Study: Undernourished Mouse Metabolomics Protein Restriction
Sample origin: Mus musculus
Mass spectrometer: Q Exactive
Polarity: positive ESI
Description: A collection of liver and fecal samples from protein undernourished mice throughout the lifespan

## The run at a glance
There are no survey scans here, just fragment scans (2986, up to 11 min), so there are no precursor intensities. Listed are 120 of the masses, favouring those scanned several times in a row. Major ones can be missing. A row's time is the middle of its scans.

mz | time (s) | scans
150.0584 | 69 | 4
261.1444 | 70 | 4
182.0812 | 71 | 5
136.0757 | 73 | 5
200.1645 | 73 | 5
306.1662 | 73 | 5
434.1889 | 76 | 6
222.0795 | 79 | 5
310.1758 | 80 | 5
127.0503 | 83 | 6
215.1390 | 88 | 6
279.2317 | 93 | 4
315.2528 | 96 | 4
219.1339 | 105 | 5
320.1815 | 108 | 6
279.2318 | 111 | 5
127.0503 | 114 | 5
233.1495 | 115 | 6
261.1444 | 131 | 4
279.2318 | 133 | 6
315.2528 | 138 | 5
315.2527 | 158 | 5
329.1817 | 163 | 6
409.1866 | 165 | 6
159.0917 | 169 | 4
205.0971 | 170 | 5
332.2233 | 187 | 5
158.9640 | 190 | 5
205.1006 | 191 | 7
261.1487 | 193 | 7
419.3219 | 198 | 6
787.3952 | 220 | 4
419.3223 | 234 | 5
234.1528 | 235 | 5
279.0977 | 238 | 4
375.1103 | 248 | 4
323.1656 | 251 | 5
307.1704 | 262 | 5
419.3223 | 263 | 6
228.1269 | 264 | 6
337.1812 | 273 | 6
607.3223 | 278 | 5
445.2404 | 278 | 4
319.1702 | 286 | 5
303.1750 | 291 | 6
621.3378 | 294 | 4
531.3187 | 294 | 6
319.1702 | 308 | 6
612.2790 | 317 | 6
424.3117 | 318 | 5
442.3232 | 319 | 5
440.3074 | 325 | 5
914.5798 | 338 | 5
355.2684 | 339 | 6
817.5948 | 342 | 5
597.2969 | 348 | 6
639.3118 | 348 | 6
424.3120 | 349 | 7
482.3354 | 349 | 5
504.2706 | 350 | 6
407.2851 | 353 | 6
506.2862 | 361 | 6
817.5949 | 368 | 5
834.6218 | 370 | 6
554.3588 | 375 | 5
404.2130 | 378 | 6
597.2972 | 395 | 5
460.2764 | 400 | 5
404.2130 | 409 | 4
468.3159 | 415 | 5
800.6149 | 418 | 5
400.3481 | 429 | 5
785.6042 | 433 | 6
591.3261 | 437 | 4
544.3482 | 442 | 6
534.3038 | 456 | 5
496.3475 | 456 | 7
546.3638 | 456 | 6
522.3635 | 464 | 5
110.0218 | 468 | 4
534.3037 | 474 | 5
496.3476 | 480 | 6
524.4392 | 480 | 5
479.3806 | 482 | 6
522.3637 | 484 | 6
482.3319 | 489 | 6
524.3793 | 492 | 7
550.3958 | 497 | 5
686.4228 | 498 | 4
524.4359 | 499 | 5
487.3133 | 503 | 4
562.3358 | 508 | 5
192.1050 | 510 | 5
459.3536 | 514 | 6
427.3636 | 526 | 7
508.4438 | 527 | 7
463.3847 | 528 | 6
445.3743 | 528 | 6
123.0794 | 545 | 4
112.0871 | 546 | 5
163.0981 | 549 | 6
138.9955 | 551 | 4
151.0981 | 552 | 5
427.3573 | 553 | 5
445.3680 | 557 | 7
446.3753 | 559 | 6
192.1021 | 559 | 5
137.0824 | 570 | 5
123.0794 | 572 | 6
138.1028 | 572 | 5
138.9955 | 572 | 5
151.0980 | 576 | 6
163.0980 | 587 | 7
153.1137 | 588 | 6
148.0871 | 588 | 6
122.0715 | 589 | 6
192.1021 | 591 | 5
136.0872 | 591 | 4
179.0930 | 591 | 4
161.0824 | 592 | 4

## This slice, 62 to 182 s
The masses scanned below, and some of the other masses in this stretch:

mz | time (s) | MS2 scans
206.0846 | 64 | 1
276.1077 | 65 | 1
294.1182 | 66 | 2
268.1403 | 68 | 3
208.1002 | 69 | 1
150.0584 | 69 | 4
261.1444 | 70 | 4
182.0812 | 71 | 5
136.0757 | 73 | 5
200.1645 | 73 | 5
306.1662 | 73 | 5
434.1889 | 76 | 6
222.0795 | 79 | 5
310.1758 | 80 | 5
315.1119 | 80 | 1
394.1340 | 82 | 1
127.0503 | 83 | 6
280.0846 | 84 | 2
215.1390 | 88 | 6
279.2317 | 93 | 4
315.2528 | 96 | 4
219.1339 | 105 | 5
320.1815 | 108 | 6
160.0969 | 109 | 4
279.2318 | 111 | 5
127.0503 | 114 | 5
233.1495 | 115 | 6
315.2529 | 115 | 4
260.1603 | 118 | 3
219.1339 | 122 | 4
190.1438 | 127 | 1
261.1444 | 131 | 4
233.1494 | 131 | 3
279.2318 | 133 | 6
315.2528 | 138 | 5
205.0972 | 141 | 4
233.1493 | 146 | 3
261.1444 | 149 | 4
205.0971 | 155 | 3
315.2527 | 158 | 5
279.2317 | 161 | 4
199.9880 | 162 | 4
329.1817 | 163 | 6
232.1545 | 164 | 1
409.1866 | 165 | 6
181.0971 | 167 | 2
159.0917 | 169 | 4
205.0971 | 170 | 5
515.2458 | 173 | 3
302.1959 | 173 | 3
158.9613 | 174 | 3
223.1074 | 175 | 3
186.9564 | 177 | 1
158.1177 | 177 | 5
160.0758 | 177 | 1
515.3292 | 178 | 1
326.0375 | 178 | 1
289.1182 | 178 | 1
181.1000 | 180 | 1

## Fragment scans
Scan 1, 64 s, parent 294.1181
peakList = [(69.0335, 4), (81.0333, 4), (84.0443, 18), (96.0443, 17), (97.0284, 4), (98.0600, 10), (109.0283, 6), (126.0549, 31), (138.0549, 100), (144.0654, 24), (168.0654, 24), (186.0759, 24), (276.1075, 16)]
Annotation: Level 2: N-Acetylmuramic Acid | C11H19NO8 | [M+H]+ | O=C(C)NC1C(O)OC(CO)C(O)C1OC(C)C(=O)O. (Organic oxygen compounds > Organooxygen compounds).
Peak assignments:
- 81.0333 C5H5O+
- 84.0443 C4H6NO+
- 96.0443 C5H6NO+
- 97.0284 C5H5O2+
- 98.0600 C5H8NO+
- 109.0283 C6H5O2+
- 126.0549 C6H8NO2+
- 138.0549 C7H8NO2+
- 144.0654 C6H10NO3+
- 168.0654 C8H10NO3+
- 186.0759 C8H12NO4+
- 276.1075 C11H18NO7+

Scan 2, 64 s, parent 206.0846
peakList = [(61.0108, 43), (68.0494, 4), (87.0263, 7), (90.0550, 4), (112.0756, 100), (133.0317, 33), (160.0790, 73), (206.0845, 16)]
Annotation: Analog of Methionine (CSCCC(N)C(=O)O); mass difference +56.0262, +C3H4O. Formula C8H15NO3S, [M+H]+.
Peak assignments:
- 61.0108 C2H5S+
- 87.0263 C4H7S+
- 112.0756 C6H10NO+
- 133.0317 C5H9O2S+
- 160.0790 C7H14NOS+
- 206.0845 C8H16NO3S+ (precursor)

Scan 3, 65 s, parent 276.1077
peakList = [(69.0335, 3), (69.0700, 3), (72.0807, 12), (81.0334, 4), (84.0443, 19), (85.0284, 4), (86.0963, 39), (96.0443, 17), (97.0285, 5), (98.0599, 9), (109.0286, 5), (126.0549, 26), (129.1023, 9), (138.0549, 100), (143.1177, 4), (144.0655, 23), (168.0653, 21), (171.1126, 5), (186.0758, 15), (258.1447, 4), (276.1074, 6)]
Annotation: Appears at about the same time as scan 1, and together they fit one molecule, C11H19NO8, as [M+H]+ there and [M+H-H2O]+ here. The ion is then C11H18NO7+.
Peak assignments:
- 72.0807 C4H10N+
- 84.0443 C4H6NO+
- 85.0284 C4H5O2+
- 86.0963 C5H12N+
- 96.0443 C5H6NO+
- 97.0285 C5H5O2+
- 98.0599 C5H8NO+
- 109.0286 C6H5O2+
- 126.0549 C6H8NO2+
- 138.0549 C7H8NO2+
- 144.0655 C6H10NO3+
- 168.0653 C8H10NO3+
- 186.0758 C8H12NO4+
- 276.1074 C11H18NO7+ (precursor)

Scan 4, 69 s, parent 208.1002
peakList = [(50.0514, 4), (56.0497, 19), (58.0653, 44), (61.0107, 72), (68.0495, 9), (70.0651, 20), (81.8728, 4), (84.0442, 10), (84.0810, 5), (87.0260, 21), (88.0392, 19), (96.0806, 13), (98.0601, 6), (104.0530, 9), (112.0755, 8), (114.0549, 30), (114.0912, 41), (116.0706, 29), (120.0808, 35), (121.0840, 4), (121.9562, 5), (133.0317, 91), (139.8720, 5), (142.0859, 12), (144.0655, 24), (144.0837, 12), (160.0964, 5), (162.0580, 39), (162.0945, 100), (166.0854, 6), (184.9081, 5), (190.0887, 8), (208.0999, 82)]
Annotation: Likely formula C8H17NO3S ([M+H]+, ion C8H18NO3S+). (p = 1.00). Likely class: Carboxylic acids and derivatives.
Ranked candidates for C8H17NO3S [M+H]+:
- 2-(3-hydroxypropylamino)-4-methylsulfanylbutanoic acid, CSCCC(NCCCO)C(=O)O, p=11%
- 2-(2-hydroxypropylamino)-4-methylsulfanylbutanoic acid, CSCCC(NCC(C)O)C(=O)O, p=10%
- CSCCC(NC(C)CO)C(=O)O, p=4%
- not listed, p=75%
Peak assignments:
- 56.0497 C3H6N+
- 58.0653 C3H8N+
- 61.0107 C2H5S+
- 68.0495 C4H6N+
- 70.0651 C4H8N+
- 84.0442 C4H6NO+
- 84.0810 C5H10N+
- 87.0260 C4H7S+
- 88.0392 C3H6NO2+
- 96.0806 C6H10N+
- 98.0601 C5H8NO+
- 104.0530 C4H10NS+
- 112.0755 C6H10NO+
- 114.0549 C5H8NO2+
- 114.0912 C6H12NO+
- 116.0706 C5H10NO2+
- 120.0808 C8H10N+
- 133.0317 C5H9O2S+
- 142.0859 C7H12NO2+
- 144.0655 C6H10NO3+
- 144.0837 C7H14NS+
- 160.0964 C7H14NO3+
- 162.0580 C6H12NO2S+
- 162.0945 C7H16NOS+
- 190.0887 C8H16NO2S+
- 208.0999 C8H18NO3S+ (precursor)

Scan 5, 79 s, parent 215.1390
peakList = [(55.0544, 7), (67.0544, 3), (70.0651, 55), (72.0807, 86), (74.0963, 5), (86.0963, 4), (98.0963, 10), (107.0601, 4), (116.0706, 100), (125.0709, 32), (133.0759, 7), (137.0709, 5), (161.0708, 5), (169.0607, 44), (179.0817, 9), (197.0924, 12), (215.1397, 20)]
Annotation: C10H18N2O3, [M+H]+: Valylproline or an isomer (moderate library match). CC(C)C(N)C(=O)N1CCCC1C(=O)O. Belongs to Organic acids and derivatives / Carboxylic acids and derivatives.
Peak assignments:
- 55.0544 C4H7+
- 70.0651 C4H8N+
- 72.0807 C4H10N+
- 86.0963 C5H12N+
- 116.0706 C5H10NO2+
- 125.0709 C6H9N2O+
- 215.1397 C10H19N2O3+ (precursor)

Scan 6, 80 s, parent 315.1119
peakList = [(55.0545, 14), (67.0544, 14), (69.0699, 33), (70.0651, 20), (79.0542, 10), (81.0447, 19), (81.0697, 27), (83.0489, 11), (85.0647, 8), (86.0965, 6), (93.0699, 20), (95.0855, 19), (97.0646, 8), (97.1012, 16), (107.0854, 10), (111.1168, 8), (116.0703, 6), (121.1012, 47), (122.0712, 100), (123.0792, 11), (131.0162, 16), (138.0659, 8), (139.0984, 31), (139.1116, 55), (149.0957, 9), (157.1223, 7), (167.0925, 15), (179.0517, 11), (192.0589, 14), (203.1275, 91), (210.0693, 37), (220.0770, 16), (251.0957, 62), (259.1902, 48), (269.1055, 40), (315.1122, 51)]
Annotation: Formula candidates: C12H19N4O4S+, score 0.63. If right, neutral C12H18N4O4S, [M+H]+. If C12H19N4O4S+: assigned product ions: 269.1055 C11H17N4O2S+, 251.0957 C11H15N4OS+, 210.0693 C9H12N3OS+, 192.0589 C9H10N3S+, 179.0517 C10H11OS+, 167.0925 C7H11N4O+, 157.1223 C9H17O2+, 149.0957 C10H13O+, 139.1116 C9H15O+, 139.0984 C6H11N4+, 138.0659 C6H8N3O+, 131.0162 C5H7O2S+, 122.0712 C6H8N3+, 121.1012 C9H13+, 116.0703 C5H10NO2+, 111.1168 C8H15+, 107.0854 C8H11+, 97.1012 C7H13+, 97.0646 C6H9O+, 95.0855 C7H11+, 93.0699 C7H9+, 86.0965 C5H12N+, 85.0647 C5H9O+, 83.0489 C5H7O+, 81.0697 C6H9+, 81.0447 C4H5N2+, 79.0542 C6H7+, 70.0651 C4H8N+, 69.0699 C5H9+, 67.0544 C5H7+, 55.0545 C4H7+. Losses from the precursor: CH2O2 to 269.1055, CH2O2 + H2O to 251.0957.

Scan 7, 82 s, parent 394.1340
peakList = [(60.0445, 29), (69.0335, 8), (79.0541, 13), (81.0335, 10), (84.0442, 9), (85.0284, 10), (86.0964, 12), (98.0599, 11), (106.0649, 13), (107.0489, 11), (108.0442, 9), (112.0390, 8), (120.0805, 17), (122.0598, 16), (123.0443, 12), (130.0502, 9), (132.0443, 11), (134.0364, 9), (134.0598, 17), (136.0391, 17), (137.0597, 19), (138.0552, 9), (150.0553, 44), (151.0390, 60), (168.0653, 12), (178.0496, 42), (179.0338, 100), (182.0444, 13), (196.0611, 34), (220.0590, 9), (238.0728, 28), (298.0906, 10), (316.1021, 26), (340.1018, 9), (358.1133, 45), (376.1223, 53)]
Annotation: Ion formula C15H24NO11+; adduct and structure open. (p = 1.00).
Peak assignments:
- 60.0445 C2H6NO+
- 69.0335 C4H5O+
- 79.0541 C6H7+
- 81.0335 C5H5O+
- 84.0442 C4H6NO+
- 85.0284 C4H5O2+
- 86.0964 C5H12N+
- 98.0599 C5H8NO+
- 106.0649 C7H8N+
- 107.0489 C7H7O+
- 108.0442 C6H6NO+
- 112.0390 C5H6NO2+
- 120.0805 C8H10N+
- 122.0598 C7H8NO+
- 123.0443 C7H7O2+
- 130.0502 C5H8NO3+
- 132.0443 C8H6NO+
- 134.0598 C8H8NO+
- 136.0391 C7H6NO2+
- 137.0597 C8H9O2+
- 138.0552 C7H8NO2+
- 150.0553 C8H8NO2+
- 151.0390 C8H7O3+
- 168.0653 C8H10NO3+
- 178.0496 C9H8NO3+
- 179.0338 C9H7O4+
- 182.0444 C8H8NO4+
- 196.0611 C9H10NO4+
- 316.1021 C13H18NO8+
- 340.1018 C15H18NO8+
- 358.1133 C15H20NO9+
- 376.1223 C15H22NO10+

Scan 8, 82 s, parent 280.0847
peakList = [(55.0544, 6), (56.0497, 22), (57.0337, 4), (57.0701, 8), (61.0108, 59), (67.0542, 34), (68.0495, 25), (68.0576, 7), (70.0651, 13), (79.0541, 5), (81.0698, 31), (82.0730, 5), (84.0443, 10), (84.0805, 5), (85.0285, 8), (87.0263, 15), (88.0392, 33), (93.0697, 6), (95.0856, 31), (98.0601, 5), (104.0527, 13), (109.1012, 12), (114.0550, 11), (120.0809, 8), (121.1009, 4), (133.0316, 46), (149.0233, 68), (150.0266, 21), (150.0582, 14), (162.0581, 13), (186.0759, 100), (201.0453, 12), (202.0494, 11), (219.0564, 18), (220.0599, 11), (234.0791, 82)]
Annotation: Likely formula C10H17NO6S ([M+H]+, ion C10H18NO6S+). (p = 0.86). Likely class: Carboxylic acids and derivatives.
Peak assignments:
- 55.0544 C4H7+
- 56.0497 C3H6N+
- 57.0337 C3H5O+
- 57.0701 C4H9+
- 61.0108 C2H5S+
- 67.0542 C5H7+
- 68.0495 C4H6N+
- 70.0651 C4H8N+
- 79.0541 C6H7+
- 81.0698 C6H9+
- 84.0443 C4H6NO+
- 84.0805 C5H10N+
- 85.0285 C4H5O2+
- 87.0263 C4H7S+
- 88.0392 C3H6NO2+
- 93.0697 C7H9+
- 95.0856 C7H11+
- 98.0601 C5H8NO+
- 104.0527 C4H10NS+
- 109.1012 C8H13+
- 114.0550 C5H8NO2+
- 120.0809 C8H10N+
- 121.1009 C9H13+
- 133.0316 C5H9O2S+
- 149.0233 C8H5O3+
- 150.0582 C5H12NO2S+
- 162.0581 C6H12NO2S+
- 186.0759 C8H12NO4+
- 201.0453 C8H11NO3S+•
- 234.0791 C9H16NO4S+

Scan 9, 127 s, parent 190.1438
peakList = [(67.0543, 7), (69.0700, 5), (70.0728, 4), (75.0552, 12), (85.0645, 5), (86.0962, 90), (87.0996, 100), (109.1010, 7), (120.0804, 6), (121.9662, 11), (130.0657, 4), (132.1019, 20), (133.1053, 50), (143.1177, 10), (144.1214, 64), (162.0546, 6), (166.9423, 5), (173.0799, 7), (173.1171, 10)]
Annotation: Best ion formula, uncertain: C9H20NO3+. Much of the strong signal is not assigned to this ion.

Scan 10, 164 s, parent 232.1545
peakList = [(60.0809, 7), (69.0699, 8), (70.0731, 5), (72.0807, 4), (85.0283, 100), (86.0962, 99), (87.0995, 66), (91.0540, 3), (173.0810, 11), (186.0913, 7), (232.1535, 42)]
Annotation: Fragments are those of a acylcarnitine. Mass fits CAR 4:0, C11H21NO4, as [M+H]+.
Peak assignments:
- 60.0809 C3H10N+
- 69.0699 C5H9+
- 72.0807 C4H10N+
- 85.0283 C4H5O2+
- 86.0962 C5H12N+
- 173.0810 C8H13O4+
- 232.1535 C11H22NO4+ (precursor)

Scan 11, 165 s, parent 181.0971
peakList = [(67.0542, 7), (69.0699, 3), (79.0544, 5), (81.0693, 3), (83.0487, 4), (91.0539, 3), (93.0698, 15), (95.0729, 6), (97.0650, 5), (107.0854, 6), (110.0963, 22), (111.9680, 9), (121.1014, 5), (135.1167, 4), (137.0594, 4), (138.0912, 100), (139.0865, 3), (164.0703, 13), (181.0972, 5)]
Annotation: Ion formula C9H13N2O2+; adduct and structure open. (p = 1.00).
Peak assignments:
- 67.0542 C5H7+
- 79.0544 C6H7+
- 83.0487 C5H7O+
- 93.0698 C7H9+
- 97.0650 C6H9O+
- 107.0854 C8H11+
- 110.0963 C7H12N+
- 138.0912 C8H12NO+
- 164.0703 C9H10NO2+
- 181.0972 C9H13N2O2+ (precursor)

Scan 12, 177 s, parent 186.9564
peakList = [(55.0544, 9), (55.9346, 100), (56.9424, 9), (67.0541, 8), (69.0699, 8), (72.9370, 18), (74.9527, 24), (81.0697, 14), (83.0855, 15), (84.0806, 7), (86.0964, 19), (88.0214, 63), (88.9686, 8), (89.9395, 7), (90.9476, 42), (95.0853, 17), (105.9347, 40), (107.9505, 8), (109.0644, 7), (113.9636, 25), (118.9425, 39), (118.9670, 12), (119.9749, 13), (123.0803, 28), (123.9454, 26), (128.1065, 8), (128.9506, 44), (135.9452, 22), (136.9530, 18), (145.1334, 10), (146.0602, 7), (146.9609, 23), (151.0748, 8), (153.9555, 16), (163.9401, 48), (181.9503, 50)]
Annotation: Likely inorganic or metal-containing ion. (p = 0.80)

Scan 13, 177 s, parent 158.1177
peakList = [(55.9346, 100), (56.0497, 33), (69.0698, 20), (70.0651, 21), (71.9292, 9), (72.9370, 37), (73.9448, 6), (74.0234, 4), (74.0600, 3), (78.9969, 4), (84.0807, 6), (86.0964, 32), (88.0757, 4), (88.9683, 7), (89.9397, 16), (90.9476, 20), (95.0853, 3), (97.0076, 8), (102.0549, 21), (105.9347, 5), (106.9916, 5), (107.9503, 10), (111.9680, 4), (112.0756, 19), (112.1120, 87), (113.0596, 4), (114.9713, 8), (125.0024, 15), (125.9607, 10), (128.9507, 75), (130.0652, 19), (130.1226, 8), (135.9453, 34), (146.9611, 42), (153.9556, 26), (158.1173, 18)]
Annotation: Ion formula C8H16NO2+; adduct and structure open. A better scan would help confirm this. Much of the strong signal is not assigned to this ion.

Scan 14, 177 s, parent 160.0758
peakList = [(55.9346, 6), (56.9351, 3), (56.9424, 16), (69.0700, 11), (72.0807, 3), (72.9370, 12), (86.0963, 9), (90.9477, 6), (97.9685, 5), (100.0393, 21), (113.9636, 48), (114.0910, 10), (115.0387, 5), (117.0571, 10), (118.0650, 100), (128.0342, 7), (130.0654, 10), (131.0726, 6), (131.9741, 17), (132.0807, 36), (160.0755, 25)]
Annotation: [M+H]+ of C10H9NO, probably Indole-3-acetaldehyde, O=CCc1c[nH]c2ccccc12. (p = 0.85). Likely class: Indoles and derivatives.
Ranked candidates for C10H9NO [M+H]+:
- Indole-3-acetaldehyde, O=CCc1c[nH]c2ccccc12, p=85%
- not listed, p=15%
Peak assignments:
- 117.0571 C8H7N+•
- 118.0650 C8H8N+
- 130.0654 C9H8N+ indolylmethyl (quinolinium)
- 132.0807 C9H10N+
- 160.0755 C10H10NO+ (precursor)

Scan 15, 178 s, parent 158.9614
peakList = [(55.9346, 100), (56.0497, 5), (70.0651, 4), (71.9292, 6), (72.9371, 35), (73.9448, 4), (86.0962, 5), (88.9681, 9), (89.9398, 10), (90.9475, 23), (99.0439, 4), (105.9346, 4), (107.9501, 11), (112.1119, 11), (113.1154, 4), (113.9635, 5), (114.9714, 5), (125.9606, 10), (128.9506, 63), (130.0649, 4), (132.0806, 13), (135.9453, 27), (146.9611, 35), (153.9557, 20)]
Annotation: Likely salt cluster ion. (p = 0.80)

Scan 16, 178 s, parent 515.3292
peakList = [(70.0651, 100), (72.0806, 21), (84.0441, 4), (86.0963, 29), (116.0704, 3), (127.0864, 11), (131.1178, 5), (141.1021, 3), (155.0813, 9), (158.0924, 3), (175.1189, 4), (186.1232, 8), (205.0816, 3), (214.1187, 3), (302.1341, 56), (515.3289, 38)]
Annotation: Best ion formula, uncertain: C22H43N8O6+. (p = 0.71).
Peak assignments:
- 70.0651 C4H8N+
- 72.0806 C4H10N+
- 84.0441 C4H6NO+
- 86.0963 C5H12N+
- 127.0864 C6H11N2O+
- 131.1178 C6H15N2O+
- 155.0813 C7H11N2O2+
- 175.1189 C6H15N4O2+
- 186.1232 C8H16N3O2+
- 302.1341 C12H20N3O6+
- 515.3289 C22H43N8O6+ (precursor)

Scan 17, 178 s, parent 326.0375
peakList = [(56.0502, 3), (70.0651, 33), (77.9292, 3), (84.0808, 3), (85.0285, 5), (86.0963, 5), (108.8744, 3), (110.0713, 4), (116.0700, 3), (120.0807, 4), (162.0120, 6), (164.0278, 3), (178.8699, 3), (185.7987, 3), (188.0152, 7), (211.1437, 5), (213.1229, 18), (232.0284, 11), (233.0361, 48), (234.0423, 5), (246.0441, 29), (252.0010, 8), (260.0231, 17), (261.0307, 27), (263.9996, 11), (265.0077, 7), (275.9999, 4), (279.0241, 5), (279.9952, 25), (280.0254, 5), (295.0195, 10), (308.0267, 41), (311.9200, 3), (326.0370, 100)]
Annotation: Tentatively Urothion, CSc1c(C(O)CO)sc2nc3nc(N)[nH]c(=O)c3nc12 (C11H11N5O3S2, [M+H]+). (p = 0.68).
Ranked candidates for C11H11N5O3S2 [M+H]+:
- Urothion, CSc1c(C(O)CO)sc2nc3nc(N)[nH]c(=O)c3nc12, p=68%
- not listed, p=32%
Peak assignments:
- 56.0502 C3H6N+
- 70.0651 C4H8N+
- 85.0285 C4H5O2+
- 110.0713 C5H8N3+
- 120.0807 C8H10N+
- 162.0120 C7H4N3S+
- 164.0278 C7H6N3S+
- 232.0284 C9H6N5OS+
- 233.0361 C9H7N5OS+•
- 246.0441 C10H8N5OS+
- 252.0010 C8H6N5OS2+
- 260.0231 C10H6N5O2S+
- 261.0307 C10H7N5O2S+•
- 265.0077 C9H7N5OS2+•
- 275.9999 C10H6N5OS2+
- 279.0241 C10H9N5OS2+•
- 279.9952 C9H6N5O2S2+
- 295.0195 C10H9N5O2S2+•
- 308.0267 C11H10N5O2S2+
- 326.0370 C11H12N5O3S2+ (precursor)

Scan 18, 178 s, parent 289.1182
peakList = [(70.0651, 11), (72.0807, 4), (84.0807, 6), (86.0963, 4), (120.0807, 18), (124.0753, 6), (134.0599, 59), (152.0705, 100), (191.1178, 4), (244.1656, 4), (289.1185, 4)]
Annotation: Formula candidates: C15H17N2O4+, score 0.69. If right, neutral C15H16N2O4, [M+H]+. If C15H17N2O4+: peaks explained: 191.1178 C11H15N2O+, 152.0705 C8H10NO2+, 134.0599 C8H8NO+, 124.0753 C7H10NO+, 120.0807 C8H10N+, 86.0963 C5H12N+, 84.0807 C5H10N+, 72.0807 C4H10N+, 70.0651 C4H8N+.

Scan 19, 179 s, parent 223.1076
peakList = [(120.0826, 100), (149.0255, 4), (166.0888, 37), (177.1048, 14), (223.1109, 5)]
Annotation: Ion formula C11H15N2O3+; adduct and structure open. A better scan would help confirm this. Much of the strong signal is not assigned to this ion.

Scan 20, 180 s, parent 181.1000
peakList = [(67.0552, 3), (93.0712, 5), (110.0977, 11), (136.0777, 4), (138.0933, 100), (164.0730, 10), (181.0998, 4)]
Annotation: Losses from the precursor: NH3 to 164.0730, HNCO to 138.0933.

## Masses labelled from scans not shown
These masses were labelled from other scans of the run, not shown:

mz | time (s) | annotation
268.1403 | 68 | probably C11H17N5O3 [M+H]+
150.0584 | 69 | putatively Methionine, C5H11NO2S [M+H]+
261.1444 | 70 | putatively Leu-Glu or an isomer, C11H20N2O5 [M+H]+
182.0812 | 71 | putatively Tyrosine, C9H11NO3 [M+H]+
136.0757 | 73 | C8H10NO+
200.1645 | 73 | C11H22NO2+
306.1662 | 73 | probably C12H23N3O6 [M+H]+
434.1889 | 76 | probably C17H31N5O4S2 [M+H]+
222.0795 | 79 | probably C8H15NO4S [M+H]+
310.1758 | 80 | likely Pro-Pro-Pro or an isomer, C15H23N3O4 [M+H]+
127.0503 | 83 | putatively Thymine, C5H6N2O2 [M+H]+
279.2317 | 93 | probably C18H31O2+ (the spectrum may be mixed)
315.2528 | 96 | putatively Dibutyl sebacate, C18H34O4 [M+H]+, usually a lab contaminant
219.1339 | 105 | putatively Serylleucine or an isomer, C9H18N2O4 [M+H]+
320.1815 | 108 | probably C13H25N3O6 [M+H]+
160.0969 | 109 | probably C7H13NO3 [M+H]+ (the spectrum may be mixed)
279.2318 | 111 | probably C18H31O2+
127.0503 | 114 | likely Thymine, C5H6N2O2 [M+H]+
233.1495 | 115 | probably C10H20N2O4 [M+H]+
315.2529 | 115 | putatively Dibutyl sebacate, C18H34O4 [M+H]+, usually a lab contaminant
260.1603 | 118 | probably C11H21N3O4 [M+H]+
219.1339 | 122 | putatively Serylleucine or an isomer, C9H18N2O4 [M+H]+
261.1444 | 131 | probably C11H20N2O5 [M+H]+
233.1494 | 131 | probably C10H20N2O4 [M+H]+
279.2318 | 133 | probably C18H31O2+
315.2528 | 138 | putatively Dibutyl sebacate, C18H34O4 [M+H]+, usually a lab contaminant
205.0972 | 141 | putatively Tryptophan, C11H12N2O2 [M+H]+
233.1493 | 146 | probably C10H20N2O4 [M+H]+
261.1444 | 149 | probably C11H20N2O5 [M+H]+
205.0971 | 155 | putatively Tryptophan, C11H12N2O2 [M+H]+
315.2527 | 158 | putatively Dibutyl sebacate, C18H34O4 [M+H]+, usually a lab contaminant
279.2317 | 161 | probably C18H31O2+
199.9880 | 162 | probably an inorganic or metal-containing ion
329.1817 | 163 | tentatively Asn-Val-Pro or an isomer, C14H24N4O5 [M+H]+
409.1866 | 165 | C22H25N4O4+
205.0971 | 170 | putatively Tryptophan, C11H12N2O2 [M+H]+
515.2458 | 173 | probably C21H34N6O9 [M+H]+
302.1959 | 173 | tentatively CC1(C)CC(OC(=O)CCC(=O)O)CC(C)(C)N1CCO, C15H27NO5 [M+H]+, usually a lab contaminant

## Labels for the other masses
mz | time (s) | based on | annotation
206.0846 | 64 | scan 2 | probably C8H15NO3S [M+H]+
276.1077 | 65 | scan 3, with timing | probably [M+H-H2O]+ of the molecule that gives 294.1182 (putatively N-Acetylmuramic Acid)
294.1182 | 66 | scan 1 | putatively N-Acetylmuramic Acid, C11H19NO8 [M+H]+
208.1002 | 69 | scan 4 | probably C8H17NO3S [M+H]+
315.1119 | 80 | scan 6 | unknown
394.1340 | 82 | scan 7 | C15H24NO11+
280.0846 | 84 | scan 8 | probably C10H17NO6S [M+H]+
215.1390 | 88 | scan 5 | tentatively Valylproline or an isomer, C10H18N2O3 [M+H]+
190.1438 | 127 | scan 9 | tentatively C9H20NO3+ (the spectrum may be mixed)
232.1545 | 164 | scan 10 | CAR 4:0, C11H21NO4 [M+H]+
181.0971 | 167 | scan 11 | C9H13N2O2+
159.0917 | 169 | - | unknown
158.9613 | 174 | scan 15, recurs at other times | probably a salt cluster ion (perhaps background, or a peak's tail)
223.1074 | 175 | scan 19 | probably C11H15N2O3+ (the spectrum may be mixed)
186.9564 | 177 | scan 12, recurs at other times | probably an inorganic or metal-containing ion (perhaps background, or a peak's tail)
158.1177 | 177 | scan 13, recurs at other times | probably C8H16NO2+ (the spectrum may be mixed) (perhaps background, or a peak's tail)
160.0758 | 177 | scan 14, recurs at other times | likely Indole-3-acetaldehyde, C10H9NO [M+H]+ (perhaps background, or a peak's tail)
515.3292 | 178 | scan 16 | tentatively C22H43N8O6+
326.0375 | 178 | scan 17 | tentatively Urothion, C11H11N5O3S2 [M+H]+
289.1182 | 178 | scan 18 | unknown
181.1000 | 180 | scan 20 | unknown

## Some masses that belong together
- At 66 s, 2 masses probably come from one molecule, putatively N-Acetylmuramic Acid (C11H19NO8): 294.1182 [M+H]+ and 276.1077 [M+H-H2O]+.